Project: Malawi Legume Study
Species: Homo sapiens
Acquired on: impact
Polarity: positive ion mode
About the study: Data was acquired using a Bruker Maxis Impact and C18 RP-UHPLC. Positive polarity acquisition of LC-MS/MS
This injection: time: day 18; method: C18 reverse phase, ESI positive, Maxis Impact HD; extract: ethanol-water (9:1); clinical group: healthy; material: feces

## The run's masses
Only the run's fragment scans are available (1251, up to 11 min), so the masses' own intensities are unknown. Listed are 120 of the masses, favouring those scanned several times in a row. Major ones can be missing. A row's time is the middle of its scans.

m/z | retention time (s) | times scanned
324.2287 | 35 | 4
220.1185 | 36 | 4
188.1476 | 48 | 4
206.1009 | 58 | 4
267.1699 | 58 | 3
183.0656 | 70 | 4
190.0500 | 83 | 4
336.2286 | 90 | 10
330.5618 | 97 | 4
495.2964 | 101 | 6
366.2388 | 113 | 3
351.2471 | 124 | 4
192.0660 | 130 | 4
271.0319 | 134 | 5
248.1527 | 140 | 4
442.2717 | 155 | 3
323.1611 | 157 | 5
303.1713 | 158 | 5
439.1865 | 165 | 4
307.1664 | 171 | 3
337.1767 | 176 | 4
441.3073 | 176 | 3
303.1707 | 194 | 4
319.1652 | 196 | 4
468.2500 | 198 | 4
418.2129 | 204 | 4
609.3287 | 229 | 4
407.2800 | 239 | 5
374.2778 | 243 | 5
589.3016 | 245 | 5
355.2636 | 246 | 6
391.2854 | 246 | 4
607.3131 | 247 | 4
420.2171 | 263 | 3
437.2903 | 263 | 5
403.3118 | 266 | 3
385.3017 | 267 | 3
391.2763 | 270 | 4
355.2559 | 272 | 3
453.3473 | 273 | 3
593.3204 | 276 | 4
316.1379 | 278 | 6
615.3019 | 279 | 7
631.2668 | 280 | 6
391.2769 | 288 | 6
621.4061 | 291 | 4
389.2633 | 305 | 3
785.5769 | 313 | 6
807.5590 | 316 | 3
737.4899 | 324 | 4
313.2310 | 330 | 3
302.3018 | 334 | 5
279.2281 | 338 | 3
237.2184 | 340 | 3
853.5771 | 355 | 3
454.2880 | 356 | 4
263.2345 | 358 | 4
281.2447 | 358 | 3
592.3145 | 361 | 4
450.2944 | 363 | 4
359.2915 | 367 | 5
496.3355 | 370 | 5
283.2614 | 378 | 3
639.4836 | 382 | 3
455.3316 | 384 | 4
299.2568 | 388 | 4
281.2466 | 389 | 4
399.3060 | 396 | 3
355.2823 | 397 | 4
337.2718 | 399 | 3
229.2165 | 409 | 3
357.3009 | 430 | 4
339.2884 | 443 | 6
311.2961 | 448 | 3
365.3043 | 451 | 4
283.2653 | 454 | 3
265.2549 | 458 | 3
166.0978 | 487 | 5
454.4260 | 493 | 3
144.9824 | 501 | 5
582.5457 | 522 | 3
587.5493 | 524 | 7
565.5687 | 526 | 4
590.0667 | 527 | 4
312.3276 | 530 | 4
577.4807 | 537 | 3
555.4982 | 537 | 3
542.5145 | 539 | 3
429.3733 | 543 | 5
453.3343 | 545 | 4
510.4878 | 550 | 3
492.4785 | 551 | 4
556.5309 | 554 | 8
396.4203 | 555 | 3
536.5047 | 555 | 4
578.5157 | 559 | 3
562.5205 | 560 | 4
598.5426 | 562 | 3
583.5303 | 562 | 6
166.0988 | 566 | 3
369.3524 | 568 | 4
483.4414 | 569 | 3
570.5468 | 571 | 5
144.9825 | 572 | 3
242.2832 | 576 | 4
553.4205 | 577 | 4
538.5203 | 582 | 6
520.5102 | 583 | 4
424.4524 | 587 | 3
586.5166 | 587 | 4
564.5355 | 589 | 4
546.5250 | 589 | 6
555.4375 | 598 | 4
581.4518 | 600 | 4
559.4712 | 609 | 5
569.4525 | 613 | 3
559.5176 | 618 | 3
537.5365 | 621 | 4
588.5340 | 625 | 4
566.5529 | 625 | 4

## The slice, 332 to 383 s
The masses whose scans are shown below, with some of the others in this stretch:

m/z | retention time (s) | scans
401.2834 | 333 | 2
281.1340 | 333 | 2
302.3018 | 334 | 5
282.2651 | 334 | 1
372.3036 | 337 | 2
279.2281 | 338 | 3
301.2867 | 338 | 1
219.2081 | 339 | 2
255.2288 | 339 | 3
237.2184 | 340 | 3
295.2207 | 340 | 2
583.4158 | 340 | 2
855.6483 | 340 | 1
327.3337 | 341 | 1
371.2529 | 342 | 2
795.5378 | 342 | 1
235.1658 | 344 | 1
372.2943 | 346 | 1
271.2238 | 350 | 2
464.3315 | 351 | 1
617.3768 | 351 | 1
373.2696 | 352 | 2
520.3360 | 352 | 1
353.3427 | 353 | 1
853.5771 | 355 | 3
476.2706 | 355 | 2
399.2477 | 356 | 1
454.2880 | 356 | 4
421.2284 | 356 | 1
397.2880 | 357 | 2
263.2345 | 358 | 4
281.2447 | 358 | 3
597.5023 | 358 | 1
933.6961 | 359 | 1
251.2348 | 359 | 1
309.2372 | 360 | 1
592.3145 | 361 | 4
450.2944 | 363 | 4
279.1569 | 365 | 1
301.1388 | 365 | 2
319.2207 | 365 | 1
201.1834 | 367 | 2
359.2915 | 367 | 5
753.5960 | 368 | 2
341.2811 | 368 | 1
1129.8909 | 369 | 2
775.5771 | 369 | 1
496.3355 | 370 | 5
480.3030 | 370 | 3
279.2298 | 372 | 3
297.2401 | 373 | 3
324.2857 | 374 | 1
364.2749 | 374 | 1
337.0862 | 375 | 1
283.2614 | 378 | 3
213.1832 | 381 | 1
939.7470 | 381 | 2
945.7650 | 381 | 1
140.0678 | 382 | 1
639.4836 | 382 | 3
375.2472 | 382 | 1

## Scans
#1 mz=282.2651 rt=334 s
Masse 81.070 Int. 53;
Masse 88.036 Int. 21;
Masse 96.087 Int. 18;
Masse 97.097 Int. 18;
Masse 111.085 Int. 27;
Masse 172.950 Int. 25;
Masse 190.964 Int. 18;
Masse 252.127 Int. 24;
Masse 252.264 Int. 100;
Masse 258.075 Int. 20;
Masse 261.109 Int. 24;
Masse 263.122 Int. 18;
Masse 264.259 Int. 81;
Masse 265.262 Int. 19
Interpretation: Low-mass fragments fit 81.070 C6H9+.

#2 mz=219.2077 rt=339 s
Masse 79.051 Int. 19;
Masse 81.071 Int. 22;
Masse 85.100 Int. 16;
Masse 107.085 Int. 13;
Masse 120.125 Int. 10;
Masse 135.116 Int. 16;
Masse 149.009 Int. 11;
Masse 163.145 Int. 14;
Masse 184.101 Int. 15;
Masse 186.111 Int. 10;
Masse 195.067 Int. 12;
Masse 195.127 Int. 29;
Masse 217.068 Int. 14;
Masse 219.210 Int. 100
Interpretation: Precursor loses C4H8 to 163.145. Low-mass fragments fit 85.100 C6H13+.

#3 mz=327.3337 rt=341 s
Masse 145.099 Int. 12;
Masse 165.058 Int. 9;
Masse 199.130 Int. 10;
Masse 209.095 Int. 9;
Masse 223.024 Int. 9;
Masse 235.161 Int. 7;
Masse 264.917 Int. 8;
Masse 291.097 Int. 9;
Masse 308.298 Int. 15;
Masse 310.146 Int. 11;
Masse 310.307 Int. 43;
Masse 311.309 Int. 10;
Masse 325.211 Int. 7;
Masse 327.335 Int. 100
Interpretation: Precursor loses NH3 to 310.307. Composition C20H43N2O+; not identified further. A better scan would help confirm this.

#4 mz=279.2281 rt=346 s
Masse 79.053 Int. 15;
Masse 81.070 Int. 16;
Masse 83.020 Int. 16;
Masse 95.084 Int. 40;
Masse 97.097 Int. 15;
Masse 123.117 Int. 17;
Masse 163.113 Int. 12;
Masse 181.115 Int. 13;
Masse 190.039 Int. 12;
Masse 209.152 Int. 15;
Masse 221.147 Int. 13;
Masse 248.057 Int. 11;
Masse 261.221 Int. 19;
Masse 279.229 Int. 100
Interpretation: Tentative composition C16H32NaO2+. A better scan would help confirm this.

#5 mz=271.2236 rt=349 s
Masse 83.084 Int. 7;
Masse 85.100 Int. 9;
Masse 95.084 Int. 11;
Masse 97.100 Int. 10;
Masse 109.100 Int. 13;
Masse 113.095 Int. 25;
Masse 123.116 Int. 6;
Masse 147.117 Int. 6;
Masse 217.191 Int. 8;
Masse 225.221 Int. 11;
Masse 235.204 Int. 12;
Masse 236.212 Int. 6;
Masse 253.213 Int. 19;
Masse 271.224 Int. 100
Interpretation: Precursor loses H2O to 253.213, 2 H2O to 235.204, 3 H2O to 217.191. Low-mass fragments fit 97.100 C7H13+, 85.100 C6H13+, 83.084 C6H11+.

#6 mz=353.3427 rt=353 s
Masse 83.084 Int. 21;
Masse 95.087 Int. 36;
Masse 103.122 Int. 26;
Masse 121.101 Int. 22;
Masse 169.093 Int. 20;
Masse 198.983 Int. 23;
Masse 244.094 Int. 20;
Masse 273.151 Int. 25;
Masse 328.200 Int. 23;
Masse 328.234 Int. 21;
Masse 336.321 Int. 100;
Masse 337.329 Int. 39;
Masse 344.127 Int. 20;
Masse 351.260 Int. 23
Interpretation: Low-mass fragments fit 121.101 C9H13+, 103.122 C5H15N2+, 95.087 C7H11+.

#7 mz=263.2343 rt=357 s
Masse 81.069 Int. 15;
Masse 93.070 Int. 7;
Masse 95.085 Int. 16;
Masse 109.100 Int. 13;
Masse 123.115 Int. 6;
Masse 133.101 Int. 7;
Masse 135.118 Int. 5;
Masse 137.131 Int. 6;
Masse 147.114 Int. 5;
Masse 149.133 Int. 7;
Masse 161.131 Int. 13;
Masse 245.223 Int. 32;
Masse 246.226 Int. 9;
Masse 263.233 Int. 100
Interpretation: Composition C16H32NaO+; not identified further.

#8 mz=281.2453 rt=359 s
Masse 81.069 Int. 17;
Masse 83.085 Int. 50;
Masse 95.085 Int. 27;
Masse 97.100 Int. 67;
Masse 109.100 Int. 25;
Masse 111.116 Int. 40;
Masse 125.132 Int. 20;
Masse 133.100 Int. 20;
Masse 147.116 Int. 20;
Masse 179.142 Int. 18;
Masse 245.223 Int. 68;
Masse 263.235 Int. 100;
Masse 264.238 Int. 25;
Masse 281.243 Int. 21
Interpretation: Precursor loses H2O to 263.235, 2 H2O to 245.223. Fragment formulas: 263.235 C18H31O+, 111.116 C8H15+, 97.100 C7H13+, 83.085 C6H11+. C18H33O2+; most likely C18H32O2 as [M+H]+. No structure assigned. Likely class: Fatty Acyls.

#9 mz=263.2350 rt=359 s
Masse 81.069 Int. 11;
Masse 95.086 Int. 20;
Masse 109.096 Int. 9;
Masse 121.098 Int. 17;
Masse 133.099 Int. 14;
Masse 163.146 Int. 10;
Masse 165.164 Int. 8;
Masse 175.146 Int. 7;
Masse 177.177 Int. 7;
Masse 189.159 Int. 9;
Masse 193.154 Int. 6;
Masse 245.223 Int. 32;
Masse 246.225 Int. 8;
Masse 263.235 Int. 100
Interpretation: Appears at about the same time as scan 8, and the two masses fit one molecule, C18H32O2, as [M+H]+ there and [M+H-H2O]+ here. So this ion is probably C18H31O+.

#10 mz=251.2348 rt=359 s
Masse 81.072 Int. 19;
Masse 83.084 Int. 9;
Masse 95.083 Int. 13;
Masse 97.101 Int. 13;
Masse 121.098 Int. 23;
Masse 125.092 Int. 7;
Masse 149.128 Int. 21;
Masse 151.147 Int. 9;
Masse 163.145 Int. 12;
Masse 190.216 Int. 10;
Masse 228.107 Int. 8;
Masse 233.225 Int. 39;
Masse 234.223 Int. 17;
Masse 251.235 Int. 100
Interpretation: Precursor loses H2O to 233.225. Tentative composition C17H31O+. A better scan would help confirm this.

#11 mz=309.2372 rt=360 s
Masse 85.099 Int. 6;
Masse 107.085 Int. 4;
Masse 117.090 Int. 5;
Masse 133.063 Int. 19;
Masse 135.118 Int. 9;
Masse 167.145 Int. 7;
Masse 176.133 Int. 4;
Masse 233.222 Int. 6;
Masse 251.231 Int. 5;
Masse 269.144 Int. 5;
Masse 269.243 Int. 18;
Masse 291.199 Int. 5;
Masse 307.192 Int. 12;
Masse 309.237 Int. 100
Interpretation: Low-mass fragments fit 135.118 C10H15+.

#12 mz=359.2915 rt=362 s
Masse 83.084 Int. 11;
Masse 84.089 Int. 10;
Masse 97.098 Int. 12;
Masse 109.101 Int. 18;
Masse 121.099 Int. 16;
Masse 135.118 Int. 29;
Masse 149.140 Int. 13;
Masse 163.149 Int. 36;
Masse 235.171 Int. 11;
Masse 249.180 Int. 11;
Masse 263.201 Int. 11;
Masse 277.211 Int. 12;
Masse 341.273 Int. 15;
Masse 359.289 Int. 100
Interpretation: Low-mass fragments fit 163.149 C12H19+, 149.140 C5H17N4O+, 135.118 C10H15+. Formula candidates: C19H39N2O4+ 0.23; C24H39O2+ 0.12.

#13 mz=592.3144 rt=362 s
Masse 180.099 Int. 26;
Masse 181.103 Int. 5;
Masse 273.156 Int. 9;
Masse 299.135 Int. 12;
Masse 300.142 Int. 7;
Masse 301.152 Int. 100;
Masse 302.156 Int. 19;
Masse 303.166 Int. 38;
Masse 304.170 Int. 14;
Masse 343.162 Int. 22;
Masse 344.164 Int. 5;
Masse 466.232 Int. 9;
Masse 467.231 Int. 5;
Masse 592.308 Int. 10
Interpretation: Formula candidates: C31H46NO10+ 0.13.

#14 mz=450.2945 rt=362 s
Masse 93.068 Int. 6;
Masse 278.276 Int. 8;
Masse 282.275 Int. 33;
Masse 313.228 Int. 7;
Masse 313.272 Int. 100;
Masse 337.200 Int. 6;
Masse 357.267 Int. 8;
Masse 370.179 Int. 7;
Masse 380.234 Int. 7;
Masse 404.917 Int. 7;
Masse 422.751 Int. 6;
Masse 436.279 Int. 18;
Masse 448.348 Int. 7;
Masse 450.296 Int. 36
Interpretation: Tentatively the lipid LPE O-17:2 (C22H44NO6P, [M+H]+). A better scan would help confirm this.

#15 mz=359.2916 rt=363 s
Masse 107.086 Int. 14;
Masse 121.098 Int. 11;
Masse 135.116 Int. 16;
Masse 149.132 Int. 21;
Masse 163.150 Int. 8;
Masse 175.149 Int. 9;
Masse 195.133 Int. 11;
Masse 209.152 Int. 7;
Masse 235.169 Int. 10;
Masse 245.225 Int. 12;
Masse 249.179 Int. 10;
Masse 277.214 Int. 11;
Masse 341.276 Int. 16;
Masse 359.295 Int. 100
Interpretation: Tentative composition C24H39O2+. A better scan would help confirm this.

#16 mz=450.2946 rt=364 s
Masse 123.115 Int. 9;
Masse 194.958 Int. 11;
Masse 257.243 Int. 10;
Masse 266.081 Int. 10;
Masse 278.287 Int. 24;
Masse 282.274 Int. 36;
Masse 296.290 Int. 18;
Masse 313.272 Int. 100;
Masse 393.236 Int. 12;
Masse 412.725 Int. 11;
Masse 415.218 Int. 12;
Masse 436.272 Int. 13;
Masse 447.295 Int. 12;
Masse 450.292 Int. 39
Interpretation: Tentative composition C22H45NO6P+. A better scan would help confirm this.

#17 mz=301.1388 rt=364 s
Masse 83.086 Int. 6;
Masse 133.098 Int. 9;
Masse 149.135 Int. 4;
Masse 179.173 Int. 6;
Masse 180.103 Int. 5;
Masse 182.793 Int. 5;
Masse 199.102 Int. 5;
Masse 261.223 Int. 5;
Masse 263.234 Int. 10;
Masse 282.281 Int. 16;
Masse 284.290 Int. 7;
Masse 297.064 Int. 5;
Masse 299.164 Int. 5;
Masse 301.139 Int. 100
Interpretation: Tentative composition C16H22NaO4+. A better scan would help confirm this.

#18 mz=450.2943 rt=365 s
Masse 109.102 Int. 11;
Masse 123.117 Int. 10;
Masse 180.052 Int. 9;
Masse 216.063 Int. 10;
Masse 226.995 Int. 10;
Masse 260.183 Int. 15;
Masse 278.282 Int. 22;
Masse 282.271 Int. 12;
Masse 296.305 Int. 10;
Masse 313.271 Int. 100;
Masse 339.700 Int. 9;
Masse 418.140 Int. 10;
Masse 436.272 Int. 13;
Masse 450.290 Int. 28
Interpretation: Tentative composition C22H45NO6P+. A better scan would help confirm this.

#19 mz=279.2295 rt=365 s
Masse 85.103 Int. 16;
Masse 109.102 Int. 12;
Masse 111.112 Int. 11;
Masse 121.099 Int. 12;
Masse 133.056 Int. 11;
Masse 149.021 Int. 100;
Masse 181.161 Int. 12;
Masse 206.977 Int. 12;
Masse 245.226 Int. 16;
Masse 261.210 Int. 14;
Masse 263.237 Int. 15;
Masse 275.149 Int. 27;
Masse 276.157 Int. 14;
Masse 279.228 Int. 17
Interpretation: Tentative composition C18H31O2+. A better scan would help confirm this. Some main peaks are unassigned, so the spectrum may be mixed.

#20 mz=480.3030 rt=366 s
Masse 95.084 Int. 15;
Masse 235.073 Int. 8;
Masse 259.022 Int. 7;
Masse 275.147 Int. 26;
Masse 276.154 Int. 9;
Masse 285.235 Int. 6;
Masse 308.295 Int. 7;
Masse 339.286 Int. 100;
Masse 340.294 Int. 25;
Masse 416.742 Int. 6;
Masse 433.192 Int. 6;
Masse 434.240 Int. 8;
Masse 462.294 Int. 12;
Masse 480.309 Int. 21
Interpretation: Precursor loses H2O to 462.294, C2H8NO4P to 339.286.

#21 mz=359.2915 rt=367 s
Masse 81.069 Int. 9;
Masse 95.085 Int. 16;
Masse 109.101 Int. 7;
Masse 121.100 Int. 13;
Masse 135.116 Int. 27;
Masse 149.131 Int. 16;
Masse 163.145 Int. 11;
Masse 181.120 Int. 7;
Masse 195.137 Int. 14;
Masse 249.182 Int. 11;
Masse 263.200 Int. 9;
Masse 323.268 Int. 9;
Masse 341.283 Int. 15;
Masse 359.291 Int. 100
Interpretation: Precursor loses H2O to 341.283. Low-mass fragments fit 109.101 C8H13+. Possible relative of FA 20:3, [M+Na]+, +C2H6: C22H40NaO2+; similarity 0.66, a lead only.

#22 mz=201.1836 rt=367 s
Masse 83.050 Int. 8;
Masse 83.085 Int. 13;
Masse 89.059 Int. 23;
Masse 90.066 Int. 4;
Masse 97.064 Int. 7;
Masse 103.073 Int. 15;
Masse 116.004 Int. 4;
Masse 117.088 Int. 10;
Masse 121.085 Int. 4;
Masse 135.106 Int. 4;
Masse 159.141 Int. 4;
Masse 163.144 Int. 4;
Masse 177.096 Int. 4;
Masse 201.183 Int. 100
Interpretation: Tentative composition C12H25O2+. A better scan would help confirm this.

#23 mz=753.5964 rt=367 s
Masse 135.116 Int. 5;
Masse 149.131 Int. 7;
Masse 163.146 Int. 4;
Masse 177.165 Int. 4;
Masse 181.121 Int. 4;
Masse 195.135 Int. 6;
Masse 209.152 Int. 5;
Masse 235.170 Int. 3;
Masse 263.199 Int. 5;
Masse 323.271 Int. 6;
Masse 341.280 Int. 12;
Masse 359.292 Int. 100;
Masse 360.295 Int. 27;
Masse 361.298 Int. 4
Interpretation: Tentative composition C48H81O6+. A better scan would help confirm this.

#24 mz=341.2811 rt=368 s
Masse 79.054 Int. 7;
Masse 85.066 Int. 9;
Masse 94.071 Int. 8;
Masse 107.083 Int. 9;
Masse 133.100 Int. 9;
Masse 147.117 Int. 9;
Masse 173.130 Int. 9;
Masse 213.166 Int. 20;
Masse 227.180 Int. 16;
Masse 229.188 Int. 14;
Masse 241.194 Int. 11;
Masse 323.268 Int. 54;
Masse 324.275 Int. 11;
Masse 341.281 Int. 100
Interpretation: Composition C24H37O+; not identified further. A better scan would help confirm this.

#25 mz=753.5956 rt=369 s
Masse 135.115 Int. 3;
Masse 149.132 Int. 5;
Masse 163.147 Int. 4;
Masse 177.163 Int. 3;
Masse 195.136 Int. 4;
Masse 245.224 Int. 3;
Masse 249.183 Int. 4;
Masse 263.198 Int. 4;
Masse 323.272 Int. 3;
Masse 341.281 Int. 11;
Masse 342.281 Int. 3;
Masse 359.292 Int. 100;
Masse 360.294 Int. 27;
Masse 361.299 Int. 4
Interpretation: Assigned product ions: 359.292 C24H39O2+, 341.281 C24H37O+, 149.132 C11H17+. Composition C48H81O6+; not identified further. Likely class: Steroids and steroid derivatives.

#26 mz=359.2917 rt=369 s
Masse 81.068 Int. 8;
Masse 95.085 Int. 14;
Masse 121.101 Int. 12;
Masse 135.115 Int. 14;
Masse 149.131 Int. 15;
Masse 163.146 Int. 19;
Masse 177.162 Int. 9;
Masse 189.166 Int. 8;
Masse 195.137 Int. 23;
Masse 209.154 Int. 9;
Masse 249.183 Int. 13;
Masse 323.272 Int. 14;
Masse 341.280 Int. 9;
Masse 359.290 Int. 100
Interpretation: Precursor loses H2O to 341.280, 2 H2O to 323.272.

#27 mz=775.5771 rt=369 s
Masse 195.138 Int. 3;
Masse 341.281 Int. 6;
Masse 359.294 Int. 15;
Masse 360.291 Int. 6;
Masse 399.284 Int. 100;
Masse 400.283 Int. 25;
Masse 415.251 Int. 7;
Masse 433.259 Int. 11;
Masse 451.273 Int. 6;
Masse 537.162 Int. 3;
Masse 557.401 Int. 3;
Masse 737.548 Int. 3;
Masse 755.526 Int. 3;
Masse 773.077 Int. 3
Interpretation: Tentative composition C48H80NaO6+. This ion alone may not settle the call.

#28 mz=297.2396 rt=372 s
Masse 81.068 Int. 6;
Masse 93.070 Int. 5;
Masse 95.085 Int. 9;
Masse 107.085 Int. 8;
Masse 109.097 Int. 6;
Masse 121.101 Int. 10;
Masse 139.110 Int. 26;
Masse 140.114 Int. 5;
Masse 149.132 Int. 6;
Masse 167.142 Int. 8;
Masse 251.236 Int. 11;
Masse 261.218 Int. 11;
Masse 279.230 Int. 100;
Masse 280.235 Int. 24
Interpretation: Assigned ions: 279.230 C18H31O2+, 251.236 C17H31O+, 139.110 C9H15O+. C18H33O3+; most likely C18H32O3 as [M+H]+. No structure assigned.

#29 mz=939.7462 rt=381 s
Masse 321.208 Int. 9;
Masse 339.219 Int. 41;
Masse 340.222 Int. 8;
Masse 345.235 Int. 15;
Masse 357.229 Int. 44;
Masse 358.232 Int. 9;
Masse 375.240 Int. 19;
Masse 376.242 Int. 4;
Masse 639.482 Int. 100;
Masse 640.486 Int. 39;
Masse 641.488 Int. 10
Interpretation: Tentative composition C60H100NaO6+. This ion alone may not settle the call. Some main peaks are unassigned, so the spectrum may be mixed.

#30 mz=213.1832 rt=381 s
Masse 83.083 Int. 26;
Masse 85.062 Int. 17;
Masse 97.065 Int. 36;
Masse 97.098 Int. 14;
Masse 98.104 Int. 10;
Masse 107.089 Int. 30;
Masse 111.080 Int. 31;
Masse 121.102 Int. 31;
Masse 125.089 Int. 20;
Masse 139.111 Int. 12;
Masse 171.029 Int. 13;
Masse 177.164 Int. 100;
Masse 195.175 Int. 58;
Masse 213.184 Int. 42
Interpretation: Fragment formulas: 195.175 C13H23O+, 177.164 C13H21+. C13H25O2+; most likely C13H24O2 as [M+H]+. No structure assigned. Likely class: Lactones.

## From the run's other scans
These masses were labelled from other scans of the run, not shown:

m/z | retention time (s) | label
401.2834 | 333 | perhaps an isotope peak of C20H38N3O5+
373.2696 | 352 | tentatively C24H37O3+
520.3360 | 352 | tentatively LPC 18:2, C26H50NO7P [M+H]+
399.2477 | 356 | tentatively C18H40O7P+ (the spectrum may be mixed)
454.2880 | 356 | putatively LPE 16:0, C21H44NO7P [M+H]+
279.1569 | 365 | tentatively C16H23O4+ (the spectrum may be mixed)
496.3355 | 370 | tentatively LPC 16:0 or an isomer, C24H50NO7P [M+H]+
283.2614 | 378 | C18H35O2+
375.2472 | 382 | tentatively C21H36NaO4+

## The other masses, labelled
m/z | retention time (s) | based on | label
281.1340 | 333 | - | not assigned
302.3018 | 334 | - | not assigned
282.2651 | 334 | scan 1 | not assigned
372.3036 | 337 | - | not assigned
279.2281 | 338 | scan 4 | tentatively C16H32NaO2+
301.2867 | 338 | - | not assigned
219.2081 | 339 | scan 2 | not assigned
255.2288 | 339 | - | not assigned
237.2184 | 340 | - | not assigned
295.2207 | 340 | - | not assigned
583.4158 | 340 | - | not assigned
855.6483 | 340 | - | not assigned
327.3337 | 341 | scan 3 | probably C20H43N2O+
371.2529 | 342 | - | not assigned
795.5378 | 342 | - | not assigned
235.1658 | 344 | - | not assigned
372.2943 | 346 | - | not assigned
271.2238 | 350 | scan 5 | not assigned
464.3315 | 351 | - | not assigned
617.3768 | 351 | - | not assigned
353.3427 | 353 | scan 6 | not assigned
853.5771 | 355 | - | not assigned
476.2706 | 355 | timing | probably [M+Na]+ of the molecule that gives 454.2880 (putatively LPE 16:0)
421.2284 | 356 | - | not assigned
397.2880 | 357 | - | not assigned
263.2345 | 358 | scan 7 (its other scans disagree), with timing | C16H32NaO+, though it may just be [M+H-H2O]+ of the molecule that gives 281.2447 (C18H32O2)
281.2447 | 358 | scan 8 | probably C18H32O2 [M+H]+
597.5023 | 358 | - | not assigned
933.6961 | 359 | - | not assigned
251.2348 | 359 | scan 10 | tentatively C17H31O+
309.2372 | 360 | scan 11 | not assigned
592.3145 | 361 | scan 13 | not assigned
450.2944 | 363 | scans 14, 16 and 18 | tentatively LPE O-17:2, C22H44NO6P [M+H]+
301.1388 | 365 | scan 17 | tentatively C16H22NaO4+
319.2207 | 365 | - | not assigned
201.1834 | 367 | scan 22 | tentatively C12H25O2+
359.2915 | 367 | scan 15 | tentatively C24H39O2+
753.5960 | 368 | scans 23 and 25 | tentatively C48H81O6+
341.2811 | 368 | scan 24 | probably C24H37O+
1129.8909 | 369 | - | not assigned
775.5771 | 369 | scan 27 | tentatively C48H80NaO6+
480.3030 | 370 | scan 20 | not assigned
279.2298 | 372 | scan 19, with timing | probably [M+H-H2O]+ of the molecule that gives 297.2401 (C18H32O3)
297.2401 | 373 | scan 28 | probably C18H32O3 [M+H]+
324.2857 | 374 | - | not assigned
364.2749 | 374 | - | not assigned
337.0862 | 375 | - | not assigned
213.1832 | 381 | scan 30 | probably C13H24O2 [M+H]+
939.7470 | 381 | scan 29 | tentatively C60H100NaO6+ (the spectrum may be mixed)
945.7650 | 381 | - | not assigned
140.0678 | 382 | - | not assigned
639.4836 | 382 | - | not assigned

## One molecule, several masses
- At 356 s, 2 masses probably come from one molecule, putatively LPE 16:0 (C21H44NO7P): 454.2880 [M+H]+ and 476.2706 [M+Na]+.
- At 373 s, 2 masses probably come from one molecule, C18H32O3: 297.2401 [M+H]+ and 279.2298 [M+H-H2O]+.